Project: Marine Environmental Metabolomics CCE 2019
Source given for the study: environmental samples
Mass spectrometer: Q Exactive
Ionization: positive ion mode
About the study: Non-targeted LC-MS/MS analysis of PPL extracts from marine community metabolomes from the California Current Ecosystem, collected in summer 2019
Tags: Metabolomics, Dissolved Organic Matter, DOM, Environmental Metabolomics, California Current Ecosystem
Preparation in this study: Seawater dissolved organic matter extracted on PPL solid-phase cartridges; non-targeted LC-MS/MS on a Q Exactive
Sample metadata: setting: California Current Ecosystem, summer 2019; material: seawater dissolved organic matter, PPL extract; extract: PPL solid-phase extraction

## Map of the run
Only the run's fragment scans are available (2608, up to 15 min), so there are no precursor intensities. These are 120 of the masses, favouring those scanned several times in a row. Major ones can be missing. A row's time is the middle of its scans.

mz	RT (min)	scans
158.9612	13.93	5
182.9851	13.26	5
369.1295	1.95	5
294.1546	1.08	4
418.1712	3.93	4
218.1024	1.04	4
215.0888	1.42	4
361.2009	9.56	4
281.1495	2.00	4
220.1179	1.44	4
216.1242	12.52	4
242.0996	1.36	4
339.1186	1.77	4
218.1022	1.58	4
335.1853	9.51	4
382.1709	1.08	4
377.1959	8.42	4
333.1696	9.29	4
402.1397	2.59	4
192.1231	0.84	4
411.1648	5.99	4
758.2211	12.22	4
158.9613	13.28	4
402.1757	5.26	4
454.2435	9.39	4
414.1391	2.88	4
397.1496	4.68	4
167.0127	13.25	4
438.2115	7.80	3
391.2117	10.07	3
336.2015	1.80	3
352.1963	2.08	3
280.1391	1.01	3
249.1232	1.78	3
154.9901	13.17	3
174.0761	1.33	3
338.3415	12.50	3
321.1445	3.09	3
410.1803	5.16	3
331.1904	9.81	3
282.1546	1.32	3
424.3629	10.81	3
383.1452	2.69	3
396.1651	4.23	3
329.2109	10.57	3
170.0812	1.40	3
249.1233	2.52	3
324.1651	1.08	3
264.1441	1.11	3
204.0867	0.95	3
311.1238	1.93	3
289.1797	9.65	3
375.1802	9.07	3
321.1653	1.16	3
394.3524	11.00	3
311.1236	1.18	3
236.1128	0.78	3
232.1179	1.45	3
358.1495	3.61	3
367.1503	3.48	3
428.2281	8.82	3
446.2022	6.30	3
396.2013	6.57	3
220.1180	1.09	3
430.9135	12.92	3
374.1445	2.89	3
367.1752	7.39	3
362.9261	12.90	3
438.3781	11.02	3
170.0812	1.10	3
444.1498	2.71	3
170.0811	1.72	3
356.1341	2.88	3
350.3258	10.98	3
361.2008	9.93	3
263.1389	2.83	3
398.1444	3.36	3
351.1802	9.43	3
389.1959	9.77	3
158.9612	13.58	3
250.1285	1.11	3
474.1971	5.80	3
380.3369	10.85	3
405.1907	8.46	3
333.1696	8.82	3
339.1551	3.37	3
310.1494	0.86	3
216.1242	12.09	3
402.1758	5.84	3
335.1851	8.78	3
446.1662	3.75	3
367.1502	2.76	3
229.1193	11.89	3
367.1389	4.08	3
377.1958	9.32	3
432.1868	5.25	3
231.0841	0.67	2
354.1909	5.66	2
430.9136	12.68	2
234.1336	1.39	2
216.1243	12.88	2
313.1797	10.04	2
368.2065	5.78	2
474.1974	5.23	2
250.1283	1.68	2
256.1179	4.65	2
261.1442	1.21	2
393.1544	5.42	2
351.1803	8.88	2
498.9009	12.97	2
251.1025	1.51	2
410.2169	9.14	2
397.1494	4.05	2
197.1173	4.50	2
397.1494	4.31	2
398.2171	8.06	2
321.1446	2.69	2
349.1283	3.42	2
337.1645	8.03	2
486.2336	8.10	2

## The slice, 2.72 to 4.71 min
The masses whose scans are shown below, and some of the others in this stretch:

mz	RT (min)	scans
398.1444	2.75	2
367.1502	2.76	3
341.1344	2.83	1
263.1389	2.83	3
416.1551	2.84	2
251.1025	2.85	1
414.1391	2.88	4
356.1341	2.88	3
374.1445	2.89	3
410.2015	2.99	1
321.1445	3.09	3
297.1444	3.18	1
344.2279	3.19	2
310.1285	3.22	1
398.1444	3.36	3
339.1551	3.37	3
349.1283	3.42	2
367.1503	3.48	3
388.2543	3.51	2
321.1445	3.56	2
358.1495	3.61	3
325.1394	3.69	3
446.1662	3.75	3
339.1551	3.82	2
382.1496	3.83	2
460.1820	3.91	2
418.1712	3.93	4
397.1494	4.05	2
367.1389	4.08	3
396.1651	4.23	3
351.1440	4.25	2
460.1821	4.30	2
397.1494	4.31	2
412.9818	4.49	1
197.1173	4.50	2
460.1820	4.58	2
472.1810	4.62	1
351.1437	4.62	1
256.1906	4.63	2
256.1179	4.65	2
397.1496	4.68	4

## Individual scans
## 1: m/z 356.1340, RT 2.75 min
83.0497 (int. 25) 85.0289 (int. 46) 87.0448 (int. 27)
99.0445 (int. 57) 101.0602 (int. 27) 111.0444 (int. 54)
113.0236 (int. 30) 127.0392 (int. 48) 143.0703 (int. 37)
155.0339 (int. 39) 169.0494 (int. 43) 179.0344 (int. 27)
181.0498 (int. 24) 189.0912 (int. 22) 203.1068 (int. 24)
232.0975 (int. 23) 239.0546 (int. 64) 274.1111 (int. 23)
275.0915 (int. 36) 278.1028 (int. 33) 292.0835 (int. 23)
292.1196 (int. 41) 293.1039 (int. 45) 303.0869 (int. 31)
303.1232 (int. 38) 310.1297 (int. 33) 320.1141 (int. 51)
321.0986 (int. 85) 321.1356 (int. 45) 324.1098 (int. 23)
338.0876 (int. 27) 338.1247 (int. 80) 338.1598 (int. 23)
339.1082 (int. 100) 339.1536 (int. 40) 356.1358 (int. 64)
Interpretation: Ion formula C16H22NO8+; adduct and structure open.
Annotated peaks: 83.0497 C5H7O+; 85.0289 C4H5O2+; 87.0448 C4H7O2+; 99.0445 C5H7O2+; 101.0602 C5H9O2+; 111.0444 C6H7O2+; 113.0236 C5H5O3+; 127.0392 C6H7O3+; 143.0703 C7H11O3+; 155.0339 C7H7O4+; 169.0494 C8H9O4+ loss of C8H13NO4; 179.0344 C9H7O4+ loss of C7H15NO4; 181.0498 C9H9O4+ loss of C7H13NO4; 189.0912 C12H13O2+ loss of C4H9NO6; 203.1068 C13H15O2+ loss of C3H7NO6; 232.0975 C13H14NO3+ loss of C3H8O5; 275.0915 C15H15O5+; 278.1028 C14H16NO5+ loss of C2H6O3; 292.1196 C15H18NO5+ loss of CH2O2 + H2O; 293.1039 C15H17O6+ loss of CH5NO2; 303.0869 C16H15O6+ loss of 2 H2O + NH3; 310.1297 C15H20NO6+ loss of CH2O2; 320.1141 C16H18NO6+ loss of 2 H2O; 321.0986 C16H17O7+ loss of H2O + NH3; 324.1098 C15H18NO7+ loss of CH4O; 338.1247 C16H20NO7+ loss of H2O; 339.1082 C16H19O8+ loss of NH3; 356.1358 C16H22NO8+ precursor

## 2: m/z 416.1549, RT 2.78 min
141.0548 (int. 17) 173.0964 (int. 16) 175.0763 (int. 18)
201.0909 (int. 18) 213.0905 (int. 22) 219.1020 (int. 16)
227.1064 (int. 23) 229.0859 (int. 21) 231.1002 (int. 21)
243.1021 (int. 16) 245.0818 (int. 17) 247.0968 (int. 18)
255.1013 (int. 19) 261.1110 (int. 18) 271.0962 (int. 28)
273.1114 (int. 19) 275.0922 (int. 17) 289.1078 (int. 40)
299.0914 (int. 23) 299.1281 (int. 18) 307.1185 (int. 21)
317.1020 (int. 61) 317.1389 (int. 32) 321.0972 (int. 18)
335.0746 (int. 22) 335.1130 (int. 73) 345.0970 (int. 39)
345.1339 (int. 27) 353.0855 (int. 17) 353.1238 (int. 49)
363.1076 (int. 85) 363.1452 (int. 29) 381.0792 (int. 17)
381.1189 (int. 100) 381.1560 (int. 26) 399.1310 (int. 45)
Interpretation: C18H26NO10+; most likely C18H22O10 as [M+NH4]+. No structure assigned.
Annotated peaks: 141.0548 C7H9O3+; 175.0763 C11H11O2+; 201.0909 C13H13O2+; 219.1020 C13H15O3+ loss of C5H11NO7; 227.1064 C15H15O2+; 243.1021 C15H15O3+; 247.0968 C14H15O4+ loss of C4H11NO6; 255.1013 C16H15O3+; 275.0922 C15H15O5+; 289.1078 C16H17O5+; 299.0914 C17H15O5+; 307.1185 C16H19O6+ loss of C2H7NO4; 317.1020 C17H17O6+; 321.0972 C16H17O7+; 335.1130 C17H19O7+; 345.0970 C18H17O7+; 353.1238 C17H21O8+ loss of CH5NO2; 363.1076 C18H19O8+ loss of 2 H2O + NH3; 381.1189 C18H21O9+ loss of H2O + NH3; 399.1310 C18H23O10+ loss of NH3

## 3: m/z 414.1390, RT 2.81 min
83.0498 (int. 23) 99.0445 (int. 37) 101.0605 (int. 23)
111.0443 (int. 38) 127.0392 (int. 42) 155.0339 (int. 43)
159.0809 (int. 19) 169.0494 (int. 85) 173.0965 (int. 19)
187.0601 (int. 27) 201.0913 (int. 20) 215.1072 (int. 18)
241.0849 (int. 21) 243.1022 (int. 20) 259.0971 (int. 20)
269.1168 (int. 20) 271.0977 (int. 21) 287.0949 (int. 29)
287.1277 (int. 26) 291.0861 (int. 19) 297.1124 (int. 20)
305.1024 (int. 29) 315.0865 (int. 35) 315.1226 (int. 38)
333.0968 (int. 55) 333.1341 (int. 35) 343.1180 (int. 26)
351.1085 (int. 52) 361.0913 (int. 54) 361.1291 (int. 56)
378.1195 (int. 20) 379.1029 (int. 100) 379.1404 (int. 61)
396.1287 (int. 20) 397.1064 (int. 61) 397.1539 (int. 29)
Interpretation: Ion formula C18H24NO10+; adduct and structure open.
Annotated peaks: 83.0498 C5H7O+; 99.0445 C5H7O2+; 101.0605 C5H9O2+; 111.0443 C6H7O2+; 127.0392 C6H7O3+; 155.0339 C7H7O4+; 159.0809 C11H11O+; 169.0494 C8H9O4+; 187.0601 C8H11O5+; 201.0913 C13H13O2+; 215.1072 C14H15O2+ loss of C4H9NO8; 243.1022 C15H15O3+ loss of C3H9NO7; 259.0971 C15H15O4+ loss of C3H9NO6; 271.0977 C16H15O4+; 287.1277 C17H19O4+ loss of CH5NO6; 291.0861 C15H15O6+ loss of C3H9NO4; 305.1024 C16H17O6+ loss of C2H7NO4; 315.0865 C17H15O6+; 333.0968 C17H17O7+; 351.1085 C17H19O8+ loss of CH5NO2; 378.1195 C18H20NO8+ loss of 2 H2O; 379.1029 C18H19O9+ loss of H2O + NH3; 396.1287 C18H22NO9+ loss of H2O

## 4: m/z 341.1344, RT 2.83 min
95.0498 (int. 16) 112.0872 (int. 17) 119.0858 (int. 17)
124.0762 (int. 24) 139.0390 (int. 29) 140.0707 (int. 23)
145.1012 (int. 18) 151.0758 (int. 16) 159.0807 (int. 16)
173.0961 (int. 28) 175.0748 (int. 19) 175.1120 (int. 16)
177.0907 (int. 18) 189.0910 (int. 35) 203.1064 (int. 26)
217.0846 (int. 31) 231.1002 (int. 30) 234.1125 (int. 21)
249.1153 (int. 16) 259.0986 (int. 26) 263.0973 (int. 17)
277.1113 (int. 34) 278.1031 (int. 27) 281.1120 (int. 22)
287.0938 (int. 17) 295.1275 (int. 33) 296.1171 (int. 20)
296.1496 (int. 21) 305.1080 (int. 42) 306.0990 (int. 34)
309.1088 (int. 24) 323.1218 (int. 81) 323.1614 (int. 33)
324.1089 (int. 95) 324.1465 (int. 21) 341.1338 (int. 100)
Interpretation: Ion formula C15H21N2O7+; adduct and structure open. This ion alone may not settle the call.
Annotated peaks: 95.0498 C6H7O+; 119.0858 C9H11+; 124.0762 C7H10NO+; 139.0390 C7H7O3+; 140.0707 C7H10NO2+; 145.1012 C11H13+ loss of C4H8N2O7; 151.0758 C9H11O2+ loss of C6H10N2O5; 159.0807 C11H11O+ loss of C4H10N2O6; 175.0748 C11H11O2+ loss of C4H10N2O5; 175.1120 C12H15O+ loss of C3H6N2O6; 177.0907 C11H13O2+ loss of C4H8N2O5; 189.0910 C12H13O2+ loss of C3H8N2O5; 203.1064 C13H15O2+ loss of C2H6N2O5; 234.1125 C13H16NO3+ loss of C2H5NO4; 278.1031 C14H16NO5+ loss of CH5NO2; 306.0990 C15H16NO6+ loss of H2O + NH3; 309.1088 C14H17N2O6+ loss of CH4O; 324.1089 C15H18NO7+ loss of NH3; 341.1338 C15H21N2O7+ precursor

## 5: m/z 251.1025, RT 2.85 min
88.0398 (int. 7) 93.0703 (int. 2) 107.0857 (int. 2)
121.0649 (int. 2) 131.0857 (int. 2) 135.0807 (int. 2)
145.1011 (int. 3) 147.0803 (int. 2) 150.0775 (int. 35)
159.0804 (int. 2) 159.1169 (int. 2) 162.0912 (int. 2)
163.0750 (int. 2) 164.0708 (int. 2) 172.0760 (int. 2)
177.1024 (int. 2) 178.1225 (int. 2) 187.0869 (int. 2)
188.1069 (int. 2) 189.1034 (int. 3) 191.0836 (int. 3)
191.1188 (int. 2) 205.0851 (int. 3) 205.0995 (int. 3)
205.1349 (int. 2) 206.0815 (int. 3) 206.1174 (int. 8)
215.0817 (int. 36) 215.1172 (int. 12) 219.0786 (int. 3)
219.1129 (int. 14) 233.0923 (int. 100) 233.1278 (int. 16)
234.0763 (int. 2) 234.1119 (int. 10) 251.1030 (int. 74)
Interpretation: Ion formula C12H15N2O4+; adduct and structure open.
Annotated peaks: 88.0398 C3H6NO2+ loss of C9H9NO2; 215.0817 C12H11N2O2+ loss of 2 H2O; 233.0923 C12H13N2O3+ loss of H2O; 251.1030 C12H15N2O4+ precursor

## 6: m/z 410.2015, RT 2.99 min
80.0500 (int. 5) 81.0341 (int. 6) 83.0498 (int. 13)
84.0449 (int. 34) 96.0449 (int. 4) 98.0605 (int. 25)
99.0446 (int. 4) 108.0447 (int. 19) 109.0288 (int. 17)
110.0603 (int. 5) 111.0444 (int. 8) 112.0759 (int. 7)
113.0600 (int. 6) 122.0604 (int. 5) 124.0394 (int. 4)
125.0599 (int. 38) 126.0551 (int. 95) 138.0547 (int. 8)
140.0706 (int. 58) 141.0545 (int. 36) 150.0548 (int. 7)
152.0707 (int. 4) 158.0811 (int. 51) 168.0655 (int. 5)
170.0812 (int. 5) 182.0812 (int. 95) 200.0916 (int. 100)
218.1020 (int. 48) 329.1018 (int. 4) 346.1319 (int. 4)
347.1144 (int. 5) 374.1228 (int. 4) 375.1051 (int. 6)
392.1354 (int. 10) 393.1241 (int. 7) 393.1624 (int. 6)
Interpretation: Candidate ion formulas, none certain: C17H32NO10+ 0.84. Assuming C17H32NO10+: peaks explained: 218.1020 C9H16NO5+, 200.0916 C9H14NO4+, 182.0812 C9H12NO3+, 170.0812 C8H12NO3+, 168.0655 C8H10NO3+, 158.0811 C7H12NO3+, 150.0548 C8H8NO2+, 141.0545 C7H9O3+, 125.0599 C7H9O2+, 113.0600 C6H9O2+, 111.0444 C6H7O2+, 109.0288 C6H5O2+, 99.0446 C5H7O2+, 83.0498 C5H7O+, 81.0341 C5H5O+.

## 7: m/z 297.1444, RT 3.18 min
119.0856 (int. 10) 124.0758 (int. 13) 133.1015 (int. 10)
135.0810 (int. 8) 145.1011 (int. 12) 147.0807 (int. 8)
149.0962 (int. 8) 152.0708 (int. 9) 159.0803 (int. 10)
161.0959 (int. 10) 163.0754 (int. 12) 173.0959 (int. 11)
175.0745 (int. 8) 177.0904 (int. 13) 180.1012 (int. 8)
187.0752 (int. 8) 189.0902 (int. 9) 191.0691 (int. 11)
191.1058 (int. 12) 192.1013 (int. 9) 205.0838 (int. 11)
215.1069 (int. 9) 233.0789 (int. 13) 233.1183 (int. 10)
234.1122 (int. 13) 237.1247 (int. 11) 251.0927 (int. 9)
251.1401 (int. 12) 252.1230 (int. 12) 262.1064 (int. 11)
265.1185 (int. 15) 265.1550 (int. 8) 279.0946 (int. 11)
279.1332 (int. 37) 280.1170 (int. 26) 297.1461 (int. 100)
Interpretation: Ion formula C14H21N2O5+; adduct and structure open.
Annotated peaks: 119.0856 C9H11+ loss of C5H10N2O5; 124.0758 C7H10NO+ loss of C7H11NO4; 133.1015 C10H13+ loss of C4H8N2O5; 135.0810 C9H11O+ loss of C5H10N2O4; 145.1011 C11H13+ loss of C3H8N2O5; 147.0807 C10H11O+ loss of C4H10N2O4; 149.0962 C10H13O+ loss of C4H8N2O4; 152.0708 C8H10NO2+ loss of C6H11NO3; 159.0803 C11H11O+ loss of C3H10N2O4; 161.0959 C11H13O+ loss of C3H8N2O4; 163.0754 C10H11O2+ loss of C4H10N2O3; 187.0752 C12H11O2+; 234.1122 C13H16NO3+ loss of CH5NO2; 237.1247 C12H17N2O3+ loss of C2H4O2; 251.0927 C13H15O5+ loss of CH6N2; 251.1401 C13H19N2O3+ loss of CH2O2; 252.1230 C13H18NO4+ loss of CH3NO; 265.1185 C13H17N2O4+ loss of CH4O; 297.1461 C14H21N2O5+ precursor

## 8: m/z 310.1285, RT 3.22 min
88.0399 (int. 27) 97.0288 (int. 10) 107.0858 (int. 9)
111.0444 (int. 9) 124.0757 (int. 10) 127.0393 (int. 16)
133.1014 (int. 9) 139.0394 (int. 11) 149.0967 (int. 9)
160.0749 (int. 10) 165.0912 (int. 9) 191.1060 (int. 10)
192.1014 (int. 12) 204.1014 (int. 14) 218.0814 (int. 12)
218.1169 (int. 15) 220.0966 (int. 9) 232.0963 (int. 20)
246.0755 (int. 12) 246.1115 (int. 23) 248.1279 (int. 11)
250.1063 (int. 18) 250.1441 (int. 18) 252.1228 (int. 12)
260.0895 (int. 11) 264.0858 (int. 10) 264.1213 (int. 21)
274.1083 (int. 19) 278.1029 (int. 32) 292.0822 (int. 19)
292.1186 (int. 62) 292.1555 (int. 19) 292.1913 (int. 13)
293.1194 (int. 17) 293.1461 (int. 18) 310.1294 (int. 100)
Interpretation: C15H20NO6+; most likely C15H19NO6 as [M+H]+. No structure assigned.
Annotated peaks: 88.0399 C3H6NO2+; 97.0288 C5H5O2+; 107.0858 C8H11+; 111.0444 C6H7O2+ loss of C9H13NO4; 124.0757 C7H10NO+ loss of C8H10O5; 127.0393 C6H7O3+ loss of C9H13NO3; 133.1014 C10H13+ loss of C5H7NO6; 139.0394 C7H7O3+ loss of C8H13NO3; 149.0967 C10H13O+ loss of C5H7NO5; 165.0912 C10H13O2+ loss of C5H7NO4; 218.0814 C12H12NO3+ loss of C3H8O3; 220.0966 C12H14NO3+ loss of C3H6O3; 248.1279 C14H18NO3+ loss of CH2O3; 252.1228 C13H18NO4+ loss of C2H2O2; 274.1083 C15H16NO4+ loss of 2 H2O; 278.1029 C14H16NO5+ loss of CH4O; 292.1186 C15H18NO5+ loss of H2O; 310.1294 C15H20NO6+ precursor

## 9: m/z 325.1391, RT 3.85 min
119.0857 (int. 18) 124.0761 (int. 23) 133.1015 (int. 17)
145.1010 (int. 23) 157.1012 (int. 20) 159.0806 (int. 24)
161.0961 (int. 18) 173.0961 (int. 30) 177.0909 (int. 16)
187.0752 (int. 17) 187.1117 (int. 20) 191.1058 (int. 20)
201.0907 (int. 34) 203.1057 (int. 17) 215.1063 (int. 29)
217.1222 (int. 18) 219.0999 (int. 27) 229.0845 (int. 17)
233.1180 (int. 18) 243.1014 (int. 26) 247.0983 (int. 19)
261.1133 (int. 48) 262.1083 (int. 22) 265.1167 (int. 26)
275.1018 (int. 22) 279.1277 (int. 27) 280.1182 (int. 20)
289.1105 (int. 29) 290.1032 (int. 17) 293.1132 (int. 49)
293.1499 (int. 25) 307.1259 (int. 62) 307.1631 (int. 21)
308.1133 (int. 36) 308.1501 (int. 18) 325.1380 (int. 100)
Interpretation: Losses from the precursor: NH3 to 308.1133, CH4O to 293.1132, H2O + NH3 to 290.1032, CH3NO to 280.1182. By mass alone: 157.1012 C12H13+, 145.1010 C11H13+, 133.1015 C10H13+, 124.0761 C7H10NO+, 119.0857 C9H11+.

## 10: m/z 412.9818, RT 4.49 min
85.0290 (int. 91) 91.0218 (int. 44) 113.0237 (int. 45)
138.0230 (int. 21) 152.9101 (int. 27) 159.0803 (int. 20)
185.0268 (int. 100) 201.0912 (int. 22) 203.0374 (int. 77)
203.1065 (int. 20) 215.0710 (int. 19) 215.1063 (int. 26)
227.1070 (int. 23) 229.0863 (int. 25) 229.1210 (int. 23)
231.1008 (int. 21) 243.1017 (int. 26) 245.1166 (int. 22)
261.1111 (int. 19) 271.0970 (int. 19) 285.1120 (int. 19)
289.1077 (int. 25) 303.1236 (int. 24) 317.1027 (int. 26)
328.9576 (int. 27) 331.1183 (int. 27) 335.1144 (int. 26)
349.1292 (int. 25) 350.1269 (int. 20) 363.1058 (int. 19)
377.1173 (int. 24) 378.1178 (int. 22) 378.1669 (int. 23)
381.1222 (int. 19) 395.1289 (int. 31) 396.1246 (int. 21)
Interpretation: By mass alone: 113.0237 C5H5O3+, 85.0290 C4H5O2+.

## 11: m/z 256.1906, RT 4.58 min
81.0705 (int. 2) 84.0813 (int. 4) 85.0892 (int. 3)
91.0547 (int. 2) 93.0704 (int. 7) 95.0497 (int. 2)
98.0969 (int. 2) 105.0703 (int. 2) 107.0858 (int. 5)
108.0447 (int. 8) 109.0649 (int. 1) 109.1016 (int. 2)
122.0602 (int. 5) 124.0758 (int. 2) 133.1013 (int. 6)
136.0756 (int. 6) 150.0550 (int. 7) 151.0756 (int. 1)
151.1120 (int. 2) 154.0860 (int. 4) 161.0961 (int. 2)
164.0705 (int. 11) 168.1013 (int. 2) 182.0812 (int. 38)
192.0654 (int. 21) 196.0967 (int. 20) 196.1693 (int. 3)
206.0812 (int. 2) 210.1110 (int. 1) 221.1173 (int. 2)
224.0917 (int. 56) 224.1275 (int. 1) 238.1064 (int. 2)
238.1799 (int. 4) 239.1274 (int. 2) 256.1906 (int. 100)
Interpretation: Ion formula probably C14H26NO3+. A better scan would help confirm this. Some main peaks are unassigned, so the spectrum may be mixed.

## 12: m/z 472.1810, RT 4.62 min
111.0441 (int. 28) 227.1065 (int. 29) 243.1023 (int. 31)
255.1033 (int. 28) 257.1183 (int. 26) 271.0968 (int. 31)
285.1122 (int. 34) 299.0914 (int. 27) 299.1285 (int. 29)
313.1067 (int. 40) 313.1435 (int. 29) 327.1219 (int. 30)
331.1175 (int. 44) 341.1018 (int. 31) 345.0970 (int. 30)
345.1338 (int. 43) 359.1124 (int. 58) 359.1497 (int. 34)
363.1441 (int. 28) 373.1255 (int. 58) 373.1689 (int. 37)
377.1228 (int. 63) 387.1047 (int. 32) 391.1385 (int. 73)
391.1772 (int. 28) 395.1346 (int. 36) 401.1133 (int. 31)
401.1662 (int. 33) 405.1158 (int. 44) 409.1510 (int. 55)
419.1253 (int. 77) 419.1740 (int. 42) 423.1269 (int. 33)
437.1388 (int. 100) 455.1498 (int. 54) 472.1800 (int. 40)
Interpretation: C21H30NO11+; most likely C21H26O11 as [M+NH4]+. No structure assigned.
Annotated peaks: 111.0441 C6H7O2+; 227.1065 C15H15O2+; 243.1023 C15H15O3+; 257.1183 C16H17O3+; 299.1285 C18H19O4+; 313.1435 C19H21O4+; 331.1175 C18H19O6+; 341.1018 C19H17O6+; 345.0970 C18H17O7+; 345.1338 C19H21O6+; 359.1124 C19H19O7+; 359.1497 C20H23O6+; 363.1441 C19H23O7+ loss of C2H7NO4; 377.1228 C19H21O8+; 391.1385 C20H23O8+; 395.1346 C19H23O9+ loss of C2H7NO2; 409.1510 C20H25O9+ loss of CH5NO2; 472.1800 C21H30NO11+ precursor

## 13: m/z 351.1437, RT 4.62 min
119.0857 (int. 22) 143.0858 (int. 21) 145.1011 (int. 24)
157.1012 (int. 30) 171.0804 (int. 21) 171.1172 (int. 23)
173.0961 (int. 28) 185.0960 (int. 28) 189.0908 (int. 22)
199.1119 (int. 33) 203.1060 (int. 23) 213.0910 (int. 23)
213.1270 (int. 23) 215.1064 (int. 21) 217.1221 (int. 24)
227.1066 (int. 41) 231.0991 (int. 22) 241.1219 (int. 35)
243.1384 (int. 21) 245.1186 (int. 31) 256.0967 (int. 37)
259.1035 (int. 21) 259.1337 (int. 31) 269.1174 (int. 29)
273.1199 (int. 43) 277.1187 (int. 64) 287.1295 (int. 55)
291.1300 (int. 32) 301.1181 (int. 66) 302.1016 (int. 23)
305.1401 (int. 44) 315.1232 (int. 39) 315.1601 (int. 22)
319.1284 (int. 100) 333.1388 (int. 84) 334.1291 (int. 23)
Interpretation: Losses from the precursor: 2 H2O to 315.1232, CH2O2 to 305.1401, CH2O2 + H2O to 287.1295, C6H10O5 to 189.0908. By mass alone: 171.1172 C13H15+, 157.1012 C12H13+, 145.1011 C11H13+, 143.0858 C11H11+, 119.0857 C9H11+.

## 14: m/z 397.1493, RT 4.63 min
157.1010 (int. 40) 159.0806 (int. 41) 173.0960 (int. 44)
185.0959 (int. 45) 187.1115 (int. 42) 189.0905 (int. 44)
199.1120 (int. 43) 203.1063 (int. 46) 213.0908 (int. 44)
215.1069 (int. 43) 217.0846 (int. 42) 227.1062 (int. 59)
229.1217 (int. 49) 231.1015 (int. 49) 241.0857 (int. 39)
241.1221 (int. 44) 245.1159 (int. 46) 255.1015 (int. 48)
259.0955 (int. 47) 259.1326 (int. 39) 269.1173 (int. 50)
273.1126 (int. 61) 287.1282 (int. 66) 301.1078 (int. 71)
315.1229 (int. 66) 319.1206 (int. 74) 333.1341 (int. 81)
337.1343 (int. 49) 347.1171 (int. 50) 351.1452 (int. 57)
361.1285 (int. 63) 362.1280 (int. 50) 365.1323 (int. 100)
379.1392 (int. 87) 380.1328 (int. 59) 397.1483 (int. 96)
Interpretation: C19H25O9+; most likely C19H24O9 as [M+H]+. No structure assigned.
Annotated peaks: 157.1010 C12H13+; 159.0806 C11H11O+; 185.0959 C13H13O+; 187.1115 C13H15O+; 199.1120 C14H15O+ loss of C5H10O8; 203.1063 C13H15O2+ loss of C6H10O7; 213.0908 C14H13O2+ loss of C5H12O7; 215.1069 C14H15O2+ loss of C5H10O7; 231.1015 C14H15O3+ loss of C5H10O6; 241.1221 C16H17O2+ loss of C3H8O7; 255.1015 C16H15O3+; 259.1326 C16H19O3+ loss of C3H6O6; 269.1173 C17H17O3+; 273.1126 C16H17O4+ loss of C3H8O5; 287.1282 C17H19O4+ loss of C2H6O5; 301.1078 C17H17O5+; 315.1229 C18H19O5+; 333.1341 C18H21O6+ loss of CH2O2 + H2O; 351.1452 C18H23O7+ loss of CH2O2; 361.1285 C19H21O7+ loss of 2 H2O; 379.1392 C19H23O8+ loss of H2O; 397.1483 C19H25O9+ precursor

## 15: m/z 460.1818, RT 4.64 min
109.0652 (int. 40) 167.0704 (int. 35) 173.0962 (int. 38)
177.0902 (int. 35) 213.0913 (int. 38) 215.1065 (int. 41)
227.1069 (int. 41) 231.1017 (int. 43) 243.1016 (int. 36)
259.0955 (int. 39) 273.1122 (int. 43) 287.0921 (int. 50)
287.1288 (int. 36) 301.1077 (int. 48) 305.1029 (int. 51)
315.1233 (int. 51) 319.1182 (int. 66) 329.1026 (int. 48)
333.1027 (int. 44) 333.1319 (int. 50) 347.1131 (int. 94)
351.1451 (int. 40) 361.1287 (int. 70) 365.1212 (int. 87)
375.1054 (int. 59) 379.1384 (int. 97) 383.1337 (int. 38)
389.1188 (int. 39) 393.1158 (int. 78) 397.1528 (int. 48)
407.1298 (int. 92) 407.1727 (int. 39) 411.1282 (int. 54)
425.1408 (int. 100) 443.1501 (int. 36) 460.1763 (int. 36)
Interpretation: C20H30NO11+; most likely C20H26O11 as [M+NH4]+. No structure assigned.
Annotated peaks: 109.0652 C7H9O+; 167.0704 C9H11O3+; 213.0913 C14H13O2+; 215.1065 C14H15O2+; 227.1069 C15H15O2+; 231.1017 C14H15O3+; 243.1016 C15H15O3+; 287.1288 C17H19O4+; 301.1077 C17H17O5+; 315.1233 C18H19O5+; 319.1182 C17H19O6+; 329.1026 C18H17O6+; 347.1131 C18H19O7+; 351.1451 C18H23O7+ loss of C2H7NO4; 361.1287 C19H21O7+; 379.1384 C19H23O8+; 383.1337 C18H23O9+ loss of C2H7NO2; 411.1282 C19H23O10+

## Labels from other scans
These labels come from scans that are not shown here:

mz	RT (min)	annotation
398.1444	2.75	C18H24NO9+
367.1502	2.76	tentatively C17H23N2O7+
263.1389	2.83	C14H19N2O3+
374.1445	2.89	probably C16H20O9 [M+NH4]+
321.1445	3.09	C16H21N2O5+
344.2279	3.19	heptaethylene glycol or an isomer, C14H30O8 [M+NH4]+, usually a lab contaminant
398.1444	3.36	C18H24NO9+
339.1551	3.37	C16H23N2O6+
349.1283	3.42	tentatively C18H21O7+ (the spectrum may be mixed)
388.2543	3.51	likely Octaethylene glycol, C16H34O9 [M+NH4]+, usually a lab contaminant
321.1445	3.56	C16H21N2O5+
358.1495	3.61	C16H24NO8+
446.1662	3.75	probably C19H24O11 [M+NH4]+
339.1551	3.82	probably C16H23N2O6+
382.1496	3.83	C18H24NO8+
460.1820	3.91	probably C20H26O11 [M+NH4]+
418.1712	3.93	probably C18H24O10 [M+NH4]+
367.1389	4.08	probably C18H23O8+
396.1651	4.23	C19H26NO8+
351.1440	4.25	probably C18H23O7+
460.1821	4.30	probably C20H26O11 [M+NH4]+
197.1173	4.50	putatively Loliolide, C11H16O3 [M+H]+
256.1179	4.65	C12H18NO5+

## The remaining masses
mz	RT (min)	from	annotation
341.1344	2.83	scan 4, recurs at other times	probably C15H21N2O7+ (perhaps background, or a peak's tail)
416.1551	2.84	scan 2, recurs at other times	probably C18H22O10 [M+NH4]+ (perhaps background, or a peak's tail)
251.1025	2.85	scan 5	C12H15N2O4+
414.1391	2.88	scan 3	C18H24NO10+
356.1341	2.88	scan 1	C16H22NO8+
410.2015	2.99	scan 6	no label
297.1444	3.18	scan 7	C14H21N2O5+
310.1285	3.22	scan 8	probably C15H19NO6 [M+H]+
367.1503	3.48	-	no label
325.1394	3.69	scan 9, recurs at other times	no label (perhaps background, or a peak's tail)
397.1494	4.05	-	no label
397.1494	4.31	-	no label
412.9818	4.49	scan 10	no label
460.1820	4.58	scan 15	probably C20H26O11 [M+NH4]+
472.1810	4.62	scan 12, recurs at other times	probably C21H26O11 [M+NH4]+ (perhaps background, or a peak's tail)
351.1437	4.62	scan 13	no label
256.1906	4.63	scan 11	tentatively C14H26NO3+ (the spectrum may be mixed)
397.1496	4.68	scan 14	probably C19H24O9 [M+H]+